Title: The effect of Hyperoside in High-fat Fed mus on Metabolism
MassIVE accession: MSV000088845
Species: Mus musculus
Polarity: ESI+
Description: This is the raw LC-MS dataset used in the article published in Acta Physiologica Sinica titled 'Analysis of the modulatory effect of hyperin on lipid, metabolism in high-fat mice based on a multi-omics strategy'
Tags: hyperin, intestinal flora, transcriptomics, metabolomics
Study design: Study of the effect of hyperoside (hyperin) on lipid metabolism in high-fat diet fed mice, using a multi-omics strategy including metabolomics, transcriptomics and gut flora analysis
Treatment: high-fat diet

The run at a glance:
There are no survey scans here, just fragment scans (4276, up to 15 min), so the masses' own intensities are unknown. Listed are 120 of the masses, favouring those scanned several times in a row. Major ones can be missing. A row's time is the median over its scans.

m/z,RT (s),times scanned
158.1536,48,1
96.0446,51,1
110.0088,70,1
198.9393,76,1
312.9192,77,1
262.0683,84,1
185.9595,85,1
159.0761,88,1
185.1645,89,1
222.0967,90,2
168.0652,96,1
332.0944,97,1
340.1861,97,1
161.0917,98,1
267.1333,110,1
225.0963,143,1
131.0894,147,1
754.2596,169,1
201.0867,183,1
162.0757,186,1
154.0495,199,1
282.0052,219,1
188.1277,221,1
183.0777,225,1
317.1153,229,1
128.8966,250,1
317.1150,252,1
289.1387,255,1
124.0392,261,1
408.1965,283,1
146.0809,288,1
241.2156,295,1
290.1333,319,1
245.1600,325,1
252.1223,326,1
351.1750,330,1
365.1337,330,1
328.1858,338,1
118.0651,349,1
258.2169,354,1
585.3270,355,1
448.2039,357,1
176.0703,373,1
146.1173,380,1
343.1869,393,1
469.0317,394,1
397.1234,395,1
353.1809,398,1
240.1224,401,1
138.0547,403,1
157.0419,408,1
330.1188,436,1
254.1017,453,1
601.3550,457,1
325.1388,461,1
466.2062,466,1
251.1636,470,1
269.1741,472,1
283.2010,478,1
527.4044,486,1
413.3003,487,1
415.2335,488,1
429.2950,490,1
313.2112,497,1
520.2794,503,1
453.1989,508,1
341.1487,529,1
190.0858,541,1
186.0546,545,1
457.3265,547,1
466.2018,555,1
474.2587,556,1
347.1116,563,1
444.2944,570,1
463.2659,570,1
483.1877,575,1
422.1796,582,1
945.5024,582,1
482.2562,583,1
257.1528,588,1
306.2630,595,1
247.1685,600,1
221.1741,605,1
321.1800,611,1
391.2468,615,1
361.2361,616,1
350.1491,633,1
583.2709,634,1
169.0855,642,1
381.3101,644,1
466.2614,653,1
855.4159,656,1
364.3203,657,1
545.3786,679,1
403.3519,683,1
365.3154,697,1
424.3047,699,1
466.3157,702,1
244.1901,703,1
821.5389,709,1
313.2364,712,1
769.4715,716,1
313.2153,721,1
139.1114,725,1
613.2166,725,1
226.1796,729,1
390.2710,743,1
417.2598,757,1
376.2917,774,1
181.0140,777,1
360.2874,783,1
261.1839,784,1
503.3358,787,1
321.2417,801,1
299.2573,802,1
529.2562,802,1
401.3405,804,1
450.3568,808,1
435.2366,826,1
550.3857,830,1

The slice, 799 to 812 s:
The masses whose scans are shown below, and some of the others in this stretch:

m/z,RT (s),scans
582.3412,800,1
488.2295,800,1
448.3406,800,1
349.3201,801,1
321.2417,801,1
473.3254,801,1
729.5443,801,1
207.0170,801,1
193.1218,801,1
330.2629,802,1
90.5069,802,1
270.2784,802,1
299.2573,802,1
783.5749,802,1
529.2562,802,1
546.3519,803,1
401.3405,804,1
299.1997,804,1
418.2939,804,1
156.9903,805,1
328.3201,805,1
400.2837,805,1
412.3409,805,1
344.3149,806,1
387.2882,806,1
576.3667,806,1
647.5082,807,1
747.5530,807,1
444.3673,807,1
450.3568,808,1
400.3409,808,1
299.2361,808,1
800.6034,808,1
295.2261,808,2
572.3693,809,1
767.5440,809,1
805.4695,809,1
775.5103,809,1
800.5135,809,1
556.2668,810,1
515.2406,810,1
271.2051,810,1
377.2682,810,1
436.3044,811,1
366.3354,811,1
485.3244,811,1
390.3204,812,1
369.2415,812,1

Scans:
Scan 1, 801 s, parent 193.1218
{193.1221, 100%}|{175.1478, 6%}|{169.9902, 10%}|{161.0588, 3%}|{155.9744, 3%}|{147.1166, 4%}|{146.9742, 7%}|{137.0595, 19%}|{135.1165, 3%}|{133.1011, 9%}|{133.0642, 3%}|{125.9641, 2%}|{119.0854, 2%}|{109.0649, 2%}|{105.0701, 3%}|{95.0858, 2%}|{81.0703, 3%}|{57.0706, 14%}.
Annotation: The ion is C12H17O2+. Confidence 1.00.
Peak formulas, by exact mass:
m/z 57.0706 C4H9+ (C8H8O2 lost)
m/z 81.0703 C6H9+ (C6H8O2 lost)
m/z 95.0858 C7H11+ (C5H6O2 lost)
m/z 105.0701 C8H9+ (C4H8O2 lost)
m/z 109.0649 C7H9O+ (C5H8O lost)
m/z 119.0854 C9H11+ (C3H6O2 lost)
m/z 133.0642 C9H9O+ (C3H8O lost)
m/z 133.1011 C10H13+ (C2H4O2 lost)
m/z 135.1165 C10H15+ (C2H2O2 lost)
m/z 137.0595 C8H9O2+ (C4H8 lost)
m/z 147.1166 C11H15+ (CH2O2 lost)
m/z 193.1221 C12H17O2+ precursor

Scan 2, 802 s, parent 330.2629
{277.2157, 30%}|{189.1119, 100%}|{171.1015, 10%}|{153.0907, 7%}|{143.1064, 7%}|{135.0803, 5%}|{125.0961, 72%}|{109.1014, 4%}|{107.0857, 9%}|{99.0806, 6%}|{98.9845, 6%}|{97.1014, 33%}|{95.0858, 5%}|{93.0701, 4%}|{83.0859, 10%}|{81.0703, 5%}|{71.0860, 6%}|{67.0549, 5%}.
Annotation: C18H36NO4+; most likely C18H32O4 as [M+NH4]+. No structure assigned. Confidence 0.97.
Peak formulas, by exact mass:
m/z 67.0549 C5H7+
m/z 71.0860 C5H11+
m/z 81.0703 C6H9+
m/z 83.0859 C6H11+
m/z 93.0701 C7H9+
m/z 95.0858 C7H11+
m/z 97.1014 C7H13+
m/z 99.0806 C6H11O+
m/z 107.0857 C8H11+
m/z 109.1014 C8H13+
m/z 125.0961 C8H13O+
m/z 135.0803 C9H11O+
m/z 143.1064 C8H15O2+ (C10H21NO2 lost)
m/z 153.0907 C9H13O2+
m/z 171.1015 C9H15O3+ (C9H21NO lost)
m/z 189.1119 C9H17O4+ (C9H19N lost)
m/z 277.2157 C18H29O2+ (2 H2O + NH3 lost)

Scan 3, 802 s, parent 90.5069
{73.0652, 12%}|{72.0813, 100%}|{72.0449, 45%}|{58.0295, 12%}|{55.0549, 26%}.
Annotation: Formula: undetermined. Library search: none.

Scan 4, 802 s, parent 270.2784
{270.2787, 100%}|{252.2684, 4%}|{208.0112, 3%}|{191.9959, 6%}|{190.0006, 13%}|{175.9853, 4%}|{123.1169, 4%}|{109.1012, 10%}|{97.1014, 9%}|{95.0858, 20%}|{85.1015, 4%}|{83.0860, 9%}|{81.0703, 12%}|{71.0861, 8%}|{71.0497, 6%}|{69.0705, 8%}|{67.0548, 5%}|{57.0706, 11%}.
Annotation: C17H36NO+; most likely C17H35NO as [M+H]+. No structure assigned. Confidence 0.70.
Peak formulas, by exact mass:
m/z 57.0706 C4H9+
m/z 67.0548 C5H7+
m/z 69.0705 C5H9+
m/z 71.0497 C4H7O+ (C13H29N lost)
m/z 71.0861 C5H11+ (C12H25NO lost)
m/z 81.0703 C6H9+
m/z 83.0860 C6H11+ (C11H25NO lost)
m/z 85.1015 C6H13+ (C11H23NO lost)
m/z 95.0858 C7H11+
m/z 97.1014 C7H13+ (C10H23NO lost)
m/z 109.1012 C8H13+
m/z 123.1169 C9H15+
m/z 252.2684 C17H34N+ (H2O lost)
m/z 270.2787 C17H36NO+ precursor
Ranked candidates for C17H35NO [M+H]+:
2-aminoheptadec-3-en-1-ol, CCCCCCCCCCCCCC=CC(N)CO (30%)
1-deoxymethyl-3-dehydrosphinganine, CCCCCCCCCCCCCCCC(=O)CN (3%)
not listed (67%)

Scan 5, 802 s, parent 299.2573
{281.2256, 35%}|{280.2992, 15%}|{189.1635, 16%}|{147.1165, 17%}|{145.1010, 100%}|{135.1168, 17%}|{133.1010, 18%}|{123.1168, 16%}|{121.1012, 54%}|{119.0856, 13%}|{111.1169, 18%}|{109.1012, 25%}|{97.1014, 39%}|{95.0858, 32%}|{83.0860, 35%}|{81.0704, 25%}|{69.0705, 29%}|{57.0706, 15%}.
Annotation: The ion is C18H35O3+. Confidence 1.00.
Peak formulas, by exact mass:
m/z 57.0706 C4H9+
m/z 69.0705 C5H9+
m/z 81.0704 C6H9+
m/z 83.0860 C6H11+
m/z 95.0858 C7H11+
m/z 97.1014 C7H13+
m/z 109.1012 C8H13+ (C10H22O3 lost)
m/z 111.1169 C8H15+ (C10H20O3 lost)
m/z 119.0856 C9H11+
m/z 121.1012 C9H13+
m/z 123.1168 C9H15+ (C9H20O3 lost)
m/z 133.1010 C10H13+
m/z 135.1168 C10H15+
m/z 145.1010 C11H13+
m/z 147.1165 C11H15+

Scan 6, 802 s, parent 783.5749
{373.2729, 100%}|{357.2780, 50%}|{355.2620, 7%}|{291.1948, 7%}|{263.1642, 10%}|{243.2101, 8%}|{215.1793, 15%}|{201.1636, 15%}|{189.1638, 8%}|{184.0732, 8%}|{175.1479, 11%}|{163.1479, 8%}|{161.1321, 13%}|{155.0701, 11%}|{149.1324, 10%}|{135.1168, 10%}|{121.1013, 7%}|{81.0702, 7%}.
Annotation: Tentative composition C48H79O8+. Confidence 0.58.
Peak formulas, by exact mass:
m/z 81.0702 C6H9+
m/z 121.1013 C9H13+
m/z 135.1168 C10H15+
m/z 149.1324 C11H17+
m/z 155.0701 C8H11O3+
m/z 161.1321 C12H17+
m/z 163.1479 C12H19+
m/z 175.1479 C13H19+
m/z 189.1638 C14H21+
m/z 201.1636 C15H21+
m/z 215.1793 C16H23+
m/z 243.2101 C18H27+
m/z 263.1642 C16H23O3+
m/z 291.1948 C18H27O3+
m/z 357.2780 C24H37O2+
m/z 373.2729 C24H37O3+
Ranked candidates for C48H78O8 [M+H]+:
CC(CCC(=O)O)C1CCC2C3C(O)CC4CC(OC(=O)CCC(C)C5CCC6C7C(O)CC8CC(O)CCC8(C)C7CC(O)C56C)CCC4(C)C3CCC12C (8%)
CC(CCC(=O)OC1CCC2(C)C(C1)CC(O)C1C2CC(O)C2(C)C(C(C)CCC(=O)O)CCC12)C1CCC2C3CCC4CC(O)CCC4(C)C3CC(O)C12C (3%)
not listed (89%)

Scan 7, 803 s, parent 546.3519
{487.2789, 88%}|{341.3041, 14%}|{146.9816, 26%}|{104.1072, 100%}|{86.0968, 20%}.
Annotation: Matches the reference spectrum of LPC 18:0: C26H54NO7P, ion [M+Na]+. Branching and the place of the chain on the backbone are not determined.
Peak formulas, by exact mass:
m/z 86.0968 C5H12N+
m/z 104.1072 C5H14NO+
m/z 146.9816 C2H5NaO4P+
m/z 341.3041 C21H41O3+
m/z 487.2789 C23H45NaO7P+ (C3H9N lost)

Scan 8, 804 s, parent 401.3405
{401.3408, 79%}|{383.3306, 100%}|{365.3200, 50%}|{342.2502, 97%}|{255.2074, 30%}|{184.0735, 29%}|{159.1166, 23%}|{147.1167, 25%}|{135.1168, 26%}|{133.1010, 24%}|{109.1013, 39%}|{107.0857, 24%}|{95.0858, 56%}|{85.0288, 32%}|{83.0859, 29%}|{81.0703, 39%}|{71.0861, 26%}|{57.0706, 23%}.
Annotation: The ion is C27H45O2+. Confidence 1.00.
Peak formulas, by exact mass:
m/z 57.0706 C4H9+
m/z 71.0861 C5H11+
m/z 81.0703 C6H9+
m/z 83.0859 C6H11+
m/z 85.0288 C4H5O2+
m/z 95.0858 C7H11+
m/z 107.0857 C8H11+
m/z 109.1013 C8H13+
m/z 133.1010 C10H13+
m/z 135.1168 C10H15+
m/z 147.1167 C11H15+
m/z 159.1166 C12H15+
m/z 365.3200 C27H41+ (2 H2O lost)
m/z 383.3306 C27H43O+ (H2O lost)
m/z 401.3408 C27H45O2+ precursor
Ranked candidates for C27H44O2 [M+H]+:
5alpha-Cholestane-3,6-dione, CC(C)CCCC(C)C1CCC2C3CC(=O)C4CC(=O)CCC4(C)C3CCC12C (8%)
cholesta-5,7-dien-3beta,25-diol, CC(CCCC(C)(C)O)C1CCC2C3=CC=C4CC(O)CCC4(C)C3CCC21C (7%)
7-Oxocholesterol, CC(C)CCCC(C)C1CCC2C3C(=O)C=C4CC(O)CCC4(C)C3CCC12C (4%)
CC(C)CCCC(C)C1CCC2C3C(C=O)=C4CC(O)CCC4(C)C3CCC12C (4%)
alfacalcidol, C=C1C(=CC=C2CCCC3(C)C2CCC3C(C)CCCC(C)C)CC(O)CC1O (3%)
not listed (74%)

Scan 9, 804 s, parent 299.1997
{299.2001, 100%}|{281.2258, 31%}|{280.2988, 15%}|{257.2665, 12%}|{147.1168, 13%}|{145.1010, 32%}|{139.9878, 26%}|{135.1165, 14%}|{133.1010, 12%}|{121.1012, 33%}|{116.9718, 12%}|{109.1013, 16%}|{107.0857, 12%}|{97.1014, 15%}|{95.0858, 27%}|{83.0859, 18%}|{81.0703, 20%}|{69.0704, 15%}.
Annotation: The ion is C20H27O2+. Confidence 1.00.
Peak formulas, by exact mass:
m/z 69.0704 C5H9+
m/z 81.0703 C6H9+
m/z 83.0859 C6H11+
m/z 95.0858 C7H11+
m/z 97.1014 C7H13+
m/z 107.0857 C8H11+ (C12H16O2 lost)
m/z 109.1013 C8H13+ (C12H14O2 lost)
m/z 121.1012 C9H13+ (C11H14O2 lost)
m/z 133.1010 C10H13+ (C10H14O2 lost)
m/z 135.1165 C10H15+ (C10H12O2 lost)
m/z 145.1010 C11H13+ (C9H14O2 lost)
m/z 147.1168 C11H15+ (C9H12O2 lost)
m/z 299.2001 C20H27O2+ precursor
Ranked candidates for C20H28O3 [M+H-H2O]+:
CC(C)(O)c1ccc2c(c1)CCC1C(C)(C(=O)O)CCCC21C (17%)
Spongia-13(16),14-dien-19-oic acid, CC1(C(=O)O)CCCC2(C)C1CCC1(C)c3cocc3CCC12 (4%)
CC(C)c1ccc2c(c1)C(O)CC1C(C)(C(=O)O)CCCC21C (3%)
not listed (76%)

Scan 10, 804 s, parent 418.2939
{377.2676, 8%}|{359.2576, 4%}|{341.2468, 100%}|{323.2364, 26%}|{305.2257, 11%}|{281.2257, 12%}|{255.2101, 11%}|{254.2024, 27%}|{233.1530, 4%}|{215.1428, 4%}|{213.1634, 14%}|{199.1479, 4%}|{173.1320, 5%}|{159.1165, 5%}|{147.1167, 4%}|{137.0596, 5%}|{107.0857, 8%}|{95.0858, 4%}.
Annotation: The ion is C25H40NO4+. Confidence 0.94.
Peak formulas, by exact mass:
m/z 107.0857 C8H11+
m/z 137.0596 C8H9O2+
m/z 159.1165 C12H15+
m/z 173.1320 C13H17+
m/z 199.1479 C15H19+
m/z 213.1634 C16H21+
m/z 215.1428 C15H19O+
m/z 233.1530 C15H21O2+ (C10H19NO2 lost)
m/z 254.2024 C19H26+•
m/z 255.2101 C19H27+ (C6H13NO4 lost)
m/z 281.2257 C21H29+ (C4H11NO4 lost)
m/z 305.2257 C23H29+
m/z 323.2364 C23H31O+
m/z 341.2468 C23H33O2+ (C2H7NO2 lost)
m/z 377.2676 C23H37O4+ (C2H3N lost)

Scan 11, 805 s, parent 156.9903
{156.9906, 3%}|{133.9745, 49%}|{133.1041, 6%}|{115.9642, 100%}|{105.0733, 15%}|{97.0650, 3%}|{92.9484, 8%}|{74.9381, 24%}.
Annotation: Likely inorganic or metal-containing ion. Confidence 0.80.

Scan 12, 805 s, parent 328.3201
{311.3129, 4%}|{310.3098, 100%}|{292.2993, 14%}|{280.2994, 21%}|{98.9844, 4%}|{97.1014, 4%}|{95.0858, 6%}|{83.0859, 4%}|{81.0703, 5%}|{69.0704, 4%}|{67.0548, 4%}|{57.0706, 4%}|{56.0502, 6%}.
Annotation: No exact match. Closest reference: SPB 17:1;O2 ([M+H]+ 286.2741), shifted by +42.0470 (+C3H6). (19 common, 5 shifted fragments) Formula C20H41NO2, [M+H]+. Probably C3H6 more (longer chain); the site is not known. The link is tentative.
Peak formulas, by exact mass:
m/z 56.0502 C3H6N+
m/z 57.0706 C4H9+
m/z 67.0548 C5H7+
m/z 69.0704 C5H9+
m/z 81.0703 C6H9+
m/z 83.0859 C6H11+
m/z 95.0858 C7H11+
m/z 97.1014 C7H13+
m/z 280.2994 C19H38N+ (CH4O2 lost)
m/z 292.2993 C20H38N+ (2 H2O lost)
m/z 310.3098 C20H40NO+ (H2O lost)

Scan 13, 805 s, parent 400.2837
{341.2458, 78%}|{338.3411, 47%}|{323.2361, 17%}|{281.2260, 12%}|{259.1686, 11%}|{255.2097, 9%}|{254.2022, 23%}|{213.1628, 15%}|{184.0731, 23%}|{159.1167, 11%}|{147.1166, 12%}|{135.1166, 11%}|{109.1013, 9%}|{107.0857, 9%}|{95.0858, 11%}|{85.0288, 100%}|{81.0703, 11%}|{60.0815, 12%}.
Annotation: Tentative composition C25H38NO3+. Another ion of the same compound would help confirm this. Confidence 0.89.
Peak formulas, by exact mass:
m/z 60.0815 C3H10N+
m/z 81.0703 C6H9+
m/z 85.0288 C4H5O2+
m/z 95.0858 C7H11+
m/z 107.0857 C8H11+
m/z 109.1013 C8H13+
m/z 135.1166 C10H15+
m/z 147.1166 C11H15+
m/z 159.1167 C12H15+
m/z 213.1628 C16H21+ (C9H17NO3 lost)
m/z 254.2022 C19H26+•
m/z 255.2097 C19H27+ (C6H11NO3 lost)
m/z 259.1686 C17H23O2+ (C8H15NO lost)
m/z 281.2260 C21H29+ (C4H9NO3 lost)
m/z 323.2361 C23H31O+ (C2H7NO2 lost)

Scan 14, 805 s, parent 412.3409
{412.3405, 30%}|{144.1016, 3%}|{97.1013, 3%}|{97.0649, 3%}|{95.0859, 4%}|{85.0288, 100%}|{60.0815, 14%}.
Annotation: The ion is C24H46NO4+. Confidence 1.00.
Peak formulas, by exact mass:
m/z 60.0815 C3H10N+
m/z 85.0288 C4H5O2+
m/z 412.3405 C24H46NO4+ precursor

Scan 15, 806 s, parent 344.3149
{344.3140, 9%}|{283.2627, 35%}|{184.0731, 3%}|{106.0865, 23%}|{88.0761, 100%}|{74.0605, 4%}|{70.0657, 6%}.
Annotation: Tentatively N,N-bis(2-hydroxyethyl)hexadecanamide, CCCCCCCCCCCCCCCC(=O)N(CCO)CCO or a related isomer (C20H41NO3, [M+H]+). Confidence 0.65.
Peak formulas, by exact mass:
m/z 70.0657 C4H8N+
m/z 88.0761 C4H10NO+
m/z 106.0865 C4H12NO2+
m/z 283.2627 C18H35O2+ (C2H7NO lost)
m/z 344.3140 C20H42NO3+ precursor

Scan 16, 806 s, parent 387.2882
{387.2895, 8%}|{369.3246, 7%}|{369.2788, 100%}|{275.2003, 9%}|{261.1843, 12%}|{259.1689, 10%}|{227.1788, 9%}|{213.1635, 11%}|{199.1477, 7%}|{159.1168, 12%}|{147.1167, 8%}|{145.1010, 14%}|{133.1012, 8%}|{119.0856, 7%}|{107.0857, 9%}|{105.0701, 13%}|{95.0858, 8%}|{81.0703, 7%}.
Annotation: The ion is C25H39O3+. Confidence 1.00.
Peak formulas, by exact mass:
m/z 81.0703 C6H9+
m/z 95.0858 C7H11+
m/z 105.0701 C8H9+
m/z 107.0857 C8H11+
m/z 119.0856 C9H11+
m/z 133.1012 C10H13+
m/z 145.1010 C11H13+
m/z 147.1167 C11H15+
m/z 159.1168 C12H15+
m/z 199.1477 C15H19+ (C10H20O3 lost)
m/z 213.1635 C16H21+ (C9H18O3 lost)
m/z 227.1788 C17H23+ (C8H16O3 lost)
m/z 259.1689 C17H23O2+ (C8H16O lost)
m/z 261.1843 C17H25O2+ (C8H14O lost)
m/z 275.2003 C18H27O2+ (C7H12O lost)
m/z 369.2788 C25H37O2+ (H2O lost)
m/z 387.2895 C25H39O3+ precursor

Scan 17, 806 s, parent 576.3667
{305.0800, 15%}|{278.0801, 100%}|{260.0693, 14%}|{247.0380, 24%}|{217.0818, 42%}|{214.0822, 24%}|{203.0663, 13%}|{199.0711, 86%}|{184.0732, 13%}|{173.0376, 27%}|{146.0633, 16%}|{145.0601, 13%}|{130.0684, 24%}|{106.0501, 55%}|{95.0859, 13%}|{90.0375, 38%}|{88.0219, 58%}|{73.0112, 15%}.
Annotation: Low-mass fragments fit 106.0501 C3H8NO3+, 95.0859 C7H11+. Formula: undetermined. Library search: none.

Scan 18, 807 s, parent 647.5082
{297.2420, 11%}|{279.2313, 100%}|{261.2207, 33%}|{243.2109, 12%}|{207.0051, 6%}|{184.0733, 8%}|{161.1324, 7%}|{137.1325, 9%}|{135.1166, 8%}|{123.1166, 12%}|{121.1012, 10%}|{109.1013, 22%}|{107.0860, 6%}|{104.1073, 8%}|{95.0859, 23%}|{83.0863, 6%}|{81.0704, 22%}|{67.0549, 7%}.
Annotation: Ranked ion formulas (unconfirmed): C36H71O9+, score 0.70. Top candidate: [M+H]+ of C36H70O9. Under C36H71O9+: peaks explained: 297.2420 C18H33O3+, 279.2313 C18H31O2+, 261.2207 C18H29O+, 243.2109 C18H27+, 161.1324 C12H17+, 137.1325 C10H17+, 135.1166 C10H15+, 123.1166 C9H15+, 121.1012 C9H13+, 109.1013 C8H13+, 107.0860 C8H11+, 95.0859 C7H11+, 83.0863 C6H11+, 81.0704 C6H9+, 67.0549 C5H7+. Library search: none.

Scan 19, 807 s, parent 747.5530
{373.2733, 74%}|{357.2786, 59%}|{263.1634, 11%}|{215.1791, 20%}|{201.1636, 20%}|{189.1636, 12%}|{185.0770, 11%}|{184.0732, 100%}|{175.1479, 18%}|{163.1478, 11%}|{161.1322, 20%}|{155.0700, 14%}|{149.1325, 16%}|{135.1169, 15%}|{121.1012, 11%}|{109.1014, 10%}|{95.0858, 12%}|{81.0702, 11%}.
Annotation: Low-mass fragments fit 163.1478 C12H19+, 161.1322 C12H17+, 155.0700 C8H11O3+, 149.1325 C11H17+, 135.1169 C10H15+, 121.1012 C9H13+, 109.1014 C8H13+, 95.0858 C7H11+, 81.0702 C6H9+. Ranked ion formulas (unconfirmed): C48H75O6+, score 0.22. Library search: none. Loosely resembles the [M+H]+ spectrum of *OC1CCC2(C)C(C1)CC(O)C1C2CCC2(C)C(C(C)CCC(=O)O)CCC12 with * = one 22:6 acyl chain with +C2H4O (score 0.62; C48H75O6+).

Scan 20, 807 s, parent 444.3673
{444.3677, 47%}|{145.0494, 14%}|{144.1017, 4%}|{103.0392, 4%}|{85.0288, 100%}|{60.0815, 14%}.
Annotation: acylcarnitine; CAR 18:0;O; C25H49NO5; [M+H]+.
Peak formulas, by exact mass:
m/z 60.0815 C3H10N+
m/z 85.0288 C4H5O2+
m/z 103.0392 C4H7O3+
m/z 145.0494 C6H9O4+
m/z 444.3677 C25H50NO5+ precursor

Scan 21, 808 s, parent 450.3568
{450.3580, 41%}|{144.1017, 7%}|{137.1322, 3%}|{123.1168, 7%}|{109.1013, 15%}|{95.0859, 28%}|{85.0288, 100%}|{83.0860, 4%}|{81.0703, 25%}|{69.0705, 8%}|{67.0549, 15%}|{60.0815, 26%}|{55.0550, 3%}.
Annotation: [M+H]+ of CAR 20:3, C27H47NO4 (rule-based lipid annotation). Double-bond position and branching are not determined.
Peak formulas, by exact mass:
m/z 60.0815 C3H10N+
m/z 67.0549 C5H7+
m/z 69.0705 C5H9+
m/z 81.0703 C6H9+
m/z 83.0860 C6H11+
m/z 85.0288 C4H5O2+
m/z 95.0859 C7H11+
m/z 109.1013 C8H13+
m/z 123.1168 C9H15+
m/z 144.1017 C7H14NO2+
m/z 450.3580 C27H48NO4+ precursor

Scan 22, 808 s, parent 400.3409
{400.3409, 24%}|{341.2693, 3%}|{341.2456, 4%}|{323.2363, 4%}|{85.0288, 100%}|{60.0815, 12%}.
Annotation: The ion is C23H46NO4+. Confidence 1.00.
Peak formulas, by exact mass:
m/z 60.0815 C3H10N+
m/z 85.0288 C4H5O2+
m/z 400.3409 C23H46NO4+ precursor

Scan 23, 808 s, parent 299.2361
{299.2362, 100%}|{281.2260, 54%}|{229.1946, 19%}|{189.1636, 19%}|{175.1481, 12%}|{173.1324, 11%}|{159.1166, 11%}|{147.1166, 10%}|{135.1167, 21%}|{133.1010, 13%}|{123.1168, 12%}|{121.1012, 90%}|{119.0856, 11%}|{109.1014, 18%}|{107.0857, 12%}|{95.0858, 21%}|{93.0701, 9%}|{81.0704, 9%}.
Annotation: The ion is C21H31O+. Confidence 1.00.
Peak formulas, by exact mass:
m/z 81.0704 C6H9+
m/z 93.0701 C7H9+
m/z 95.0858 C7H11+
m/z 107.0857 C8H11+ (C13H20O lost)
m/z 109.1014 C8H13+ (C13H18O lost)
m/z 119.0856 C9H11+ (C12H20O lost)
m/z 121.1012 C9H13+ (C12H18O lost)
m/z 123.1168 C9H15+ (C12H16O lost)
m/z 133.1010 C10H13+ (C11H18O lost)
m/z 135.1167 C10H15+ (C11H16O lost)
m/z 147.1166 C11H15+ (C10H16O lost)
m/z 159.1166 C12H15+ (C9H16O lost)
m/z 173.1324 C13H17+ (C8H14O lost)
m/z 175.1481 C13H19+ (C8H12O lost)
m/z 189.1636 C14H21+ (C7H10O lost)
m/z 229.1946 C17H25+ (C4H6O lost)
m/z 281.2260 C21H29+ (H2O lost)
m/z 299.2362 C21H31O+ precursor

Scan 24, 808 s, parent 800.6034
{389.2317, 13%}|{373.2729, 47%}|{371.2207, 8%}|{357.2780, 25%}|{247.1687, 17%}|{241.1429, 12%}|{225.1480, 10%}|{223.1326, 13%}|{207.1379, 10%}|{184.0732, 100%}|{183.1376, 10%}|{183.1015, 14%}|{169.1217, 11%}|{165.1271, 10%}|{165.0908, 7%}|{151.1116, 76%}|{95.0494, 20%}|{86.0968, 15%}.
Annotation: Low-mass fragments fit 165.1271 C11H17O+, 151.1116 C10H15O+, 95.0494 C6H7O+, 86.0968 C5H12N+. Formula: undetermined. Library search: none.

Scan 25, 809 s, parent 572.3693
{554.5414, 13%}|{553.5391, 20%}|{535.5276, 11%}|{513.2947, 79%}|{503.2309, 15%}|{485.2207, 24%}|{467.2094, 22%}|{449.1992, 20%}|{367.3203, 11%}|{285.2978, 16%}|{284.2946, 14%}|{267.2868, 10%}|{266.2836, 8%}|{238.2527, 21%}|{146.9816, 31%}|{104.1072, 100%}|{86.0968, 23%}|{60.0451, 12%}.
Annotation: Tentatively the lipid PC 22:2 (C30H56NO8P, [M+H-H2O]+).

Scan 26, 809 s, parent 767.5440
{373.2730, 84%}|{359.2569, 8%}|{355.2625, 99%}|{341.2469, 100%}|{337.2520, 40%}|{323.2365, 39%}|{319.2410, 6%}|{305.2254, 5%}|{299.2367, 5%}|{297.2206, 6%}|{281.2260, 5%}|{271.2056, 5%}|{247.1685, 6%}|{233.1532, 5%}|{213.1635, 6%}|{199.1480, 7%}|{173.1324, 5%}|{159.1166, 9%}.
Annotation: Low-mass fragments fit 173.1324 C13H17+, 159.1166 C12H15+. Formula: undetermined. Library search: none.

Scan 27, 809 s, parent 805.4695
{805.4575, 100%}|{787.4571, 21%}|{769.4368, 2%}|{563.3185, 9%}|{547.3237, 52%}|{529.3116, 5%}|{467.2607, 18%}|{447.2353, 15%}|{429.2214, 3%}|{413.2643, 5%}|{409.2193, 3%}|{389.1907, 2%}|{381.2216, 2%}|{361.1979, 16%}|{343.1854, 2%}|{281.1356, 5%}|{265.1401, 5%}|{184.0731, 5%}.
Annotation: C42H70NaO13+; most likely C42H70O13 as [M+Na]+. No structure assigned. Confidence 0.98.
Peak formulas, by exact mass:
m/z 265.1401 C13H22NaO4+
m/z 281.1356 C13H22NaO5+
m/z 361.1979 C19H30NaO5+
m/z 409.2193 C20H34NaO7+
m/z 429.2214 C32H29O+
m/z 447.2353 C23H36NaO7+
m/z 467.2607 C23H40NaO8+
m/z 547.3237 C29H48NaO8+
m/z 563.3185 C29H48NaO9+

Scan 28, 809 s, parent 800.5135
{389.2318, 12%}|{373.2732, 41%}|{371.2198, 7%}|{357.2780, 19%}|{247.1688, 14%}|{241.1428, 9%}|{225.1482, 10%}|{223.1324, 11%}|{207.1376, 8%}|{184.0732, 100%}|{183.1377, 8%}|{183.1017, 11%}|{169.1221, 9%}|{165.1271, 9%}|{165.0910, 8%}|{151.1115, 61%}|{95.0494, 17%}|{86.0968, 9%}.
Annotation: Comes out with scan 27, and the two masses fit one molecule, C42H70O13, as [M+Na]+ there and [M+NH4]+ here. Going by this scan only: Low-mass fragments fit 169.1221 C10H17O2+, 165.1271 C11H17O+, 165.0910 C10H13O2+, 151.1115 C10H15O+, 95.0494 C6H7O+, 86.0968 C5H12N+. Formula: undetermined. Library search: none.

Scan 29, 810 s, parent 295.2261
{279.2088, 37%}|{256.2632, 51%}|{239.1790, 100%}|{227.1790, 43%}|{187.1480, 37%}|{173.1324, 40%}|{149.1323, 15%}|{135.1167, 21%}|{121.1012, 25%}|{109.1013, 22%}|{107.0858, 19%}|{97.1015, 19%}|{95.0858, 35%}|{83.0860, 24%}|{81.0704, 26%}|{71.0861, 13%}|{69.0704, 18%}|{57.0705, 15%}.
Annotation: The ion is C18H31O3+. Confidence 0.99.
Peak formulas, by exact mass:
m/z 57.0705 C4H9+
m/z 69.0704 C5H9+
m/z 71.0861 C5H11+
m/z 81.0704 C6H9+
m/z 83.0860 C6H11+
m/z 95.0858 C7H11+
m/z 97.1015 C7H13+ (C11H18O3 lost)
m/z 107.0858 C8H11+ (C10H20O3 lost)
m/z 109.1013 C8H13+ (C10H18O3 lost)
m/z 121.1012 C9H13+ (C9H18O3 lost)
m/z 135.1167 C10H15+ (C8H16O3 lost)
m/z 149.1323 C11H17+ (C7H14O3 lost)
m/z 227.1790 C17H23+

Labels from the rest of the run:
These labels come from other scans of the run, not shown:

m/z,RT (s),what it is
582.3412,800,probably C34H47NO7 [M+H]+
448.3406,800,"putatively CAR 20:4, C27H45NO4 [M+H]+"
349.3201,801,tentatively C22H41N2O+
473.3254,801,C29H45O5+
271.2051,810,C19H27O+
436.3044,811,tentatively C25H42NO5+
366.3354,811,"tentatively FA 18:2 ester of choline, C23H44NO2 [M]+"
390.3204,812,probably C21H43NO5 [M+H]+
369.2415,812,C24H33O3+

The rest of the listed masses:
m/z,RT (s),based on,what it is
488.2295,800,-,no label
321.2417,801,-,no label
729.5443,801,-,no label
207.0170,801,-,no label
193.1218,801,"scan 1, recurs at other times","C12H17O2+ (perhaps background, or a peak's tail)"
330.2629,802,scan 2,probably C18H32O4 [M+NH4]+
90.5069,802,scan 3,no label
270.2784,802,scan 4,probably C17H35NO [M+H]+
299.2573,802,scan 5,C18H35O3+
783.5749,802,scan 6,tentatively C48H79O8+
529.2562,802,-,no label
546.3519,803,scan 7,"putatively LPC 18:0, C26H54NO7P [M+Na]+"
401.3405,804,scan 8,C27H45O2+
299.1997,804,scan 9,C20H27O2+
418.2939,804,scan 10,C25H40NO4+
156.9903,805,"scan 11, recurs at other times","probably an inorganic or metal-containing ion (perhaps background, or a peak's tail)"
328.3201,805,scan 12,probably C20H41NO2 [M+H]+
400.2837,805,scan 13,tentatively C25H38NO3+
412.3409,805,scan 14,C24H46NO4+
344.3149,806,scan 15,"tentatively N,N-bis(2-hydroxyethyl)hexadecanamide or an isomer, C20H41NO3 [M+H]+, usually a lab contaminant"
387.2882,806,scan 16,C25H39O3+
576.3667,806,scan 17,no label
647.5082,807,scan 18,no label
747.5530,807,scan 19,no label
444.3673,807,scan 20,"CAR 18:0;O, C25H49NO5 [M+H]+"
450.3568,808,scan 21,"CAR 20:3, C27H47NO4 [M+H]+"
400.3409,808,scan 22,C23H46NO4+
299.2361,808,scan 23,C21H31O+
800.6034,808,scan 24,no label
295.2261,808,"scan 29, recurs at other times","C18H31O3+ (perhaps background, or a peak's tail)"
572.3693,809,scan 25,"tentatively PC 22:2, C30H56NO8P [M+H-H2O]+"
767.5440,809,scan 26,no label
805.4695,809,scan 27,probably C42H70O13 [M+Na]+
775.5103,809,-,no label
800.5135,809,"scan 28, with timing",probably [M+NH4]+ of the molecule that gives 805.4695 (C42H70O13)
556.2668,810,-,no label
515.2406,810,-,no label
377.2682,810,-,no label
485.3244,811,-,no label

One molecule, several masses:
- At 809 s, 2 masses probably come from one molecule, C42H70O13: 805.4695 [M+Na]+ and 800.5135 [M+NH4]+.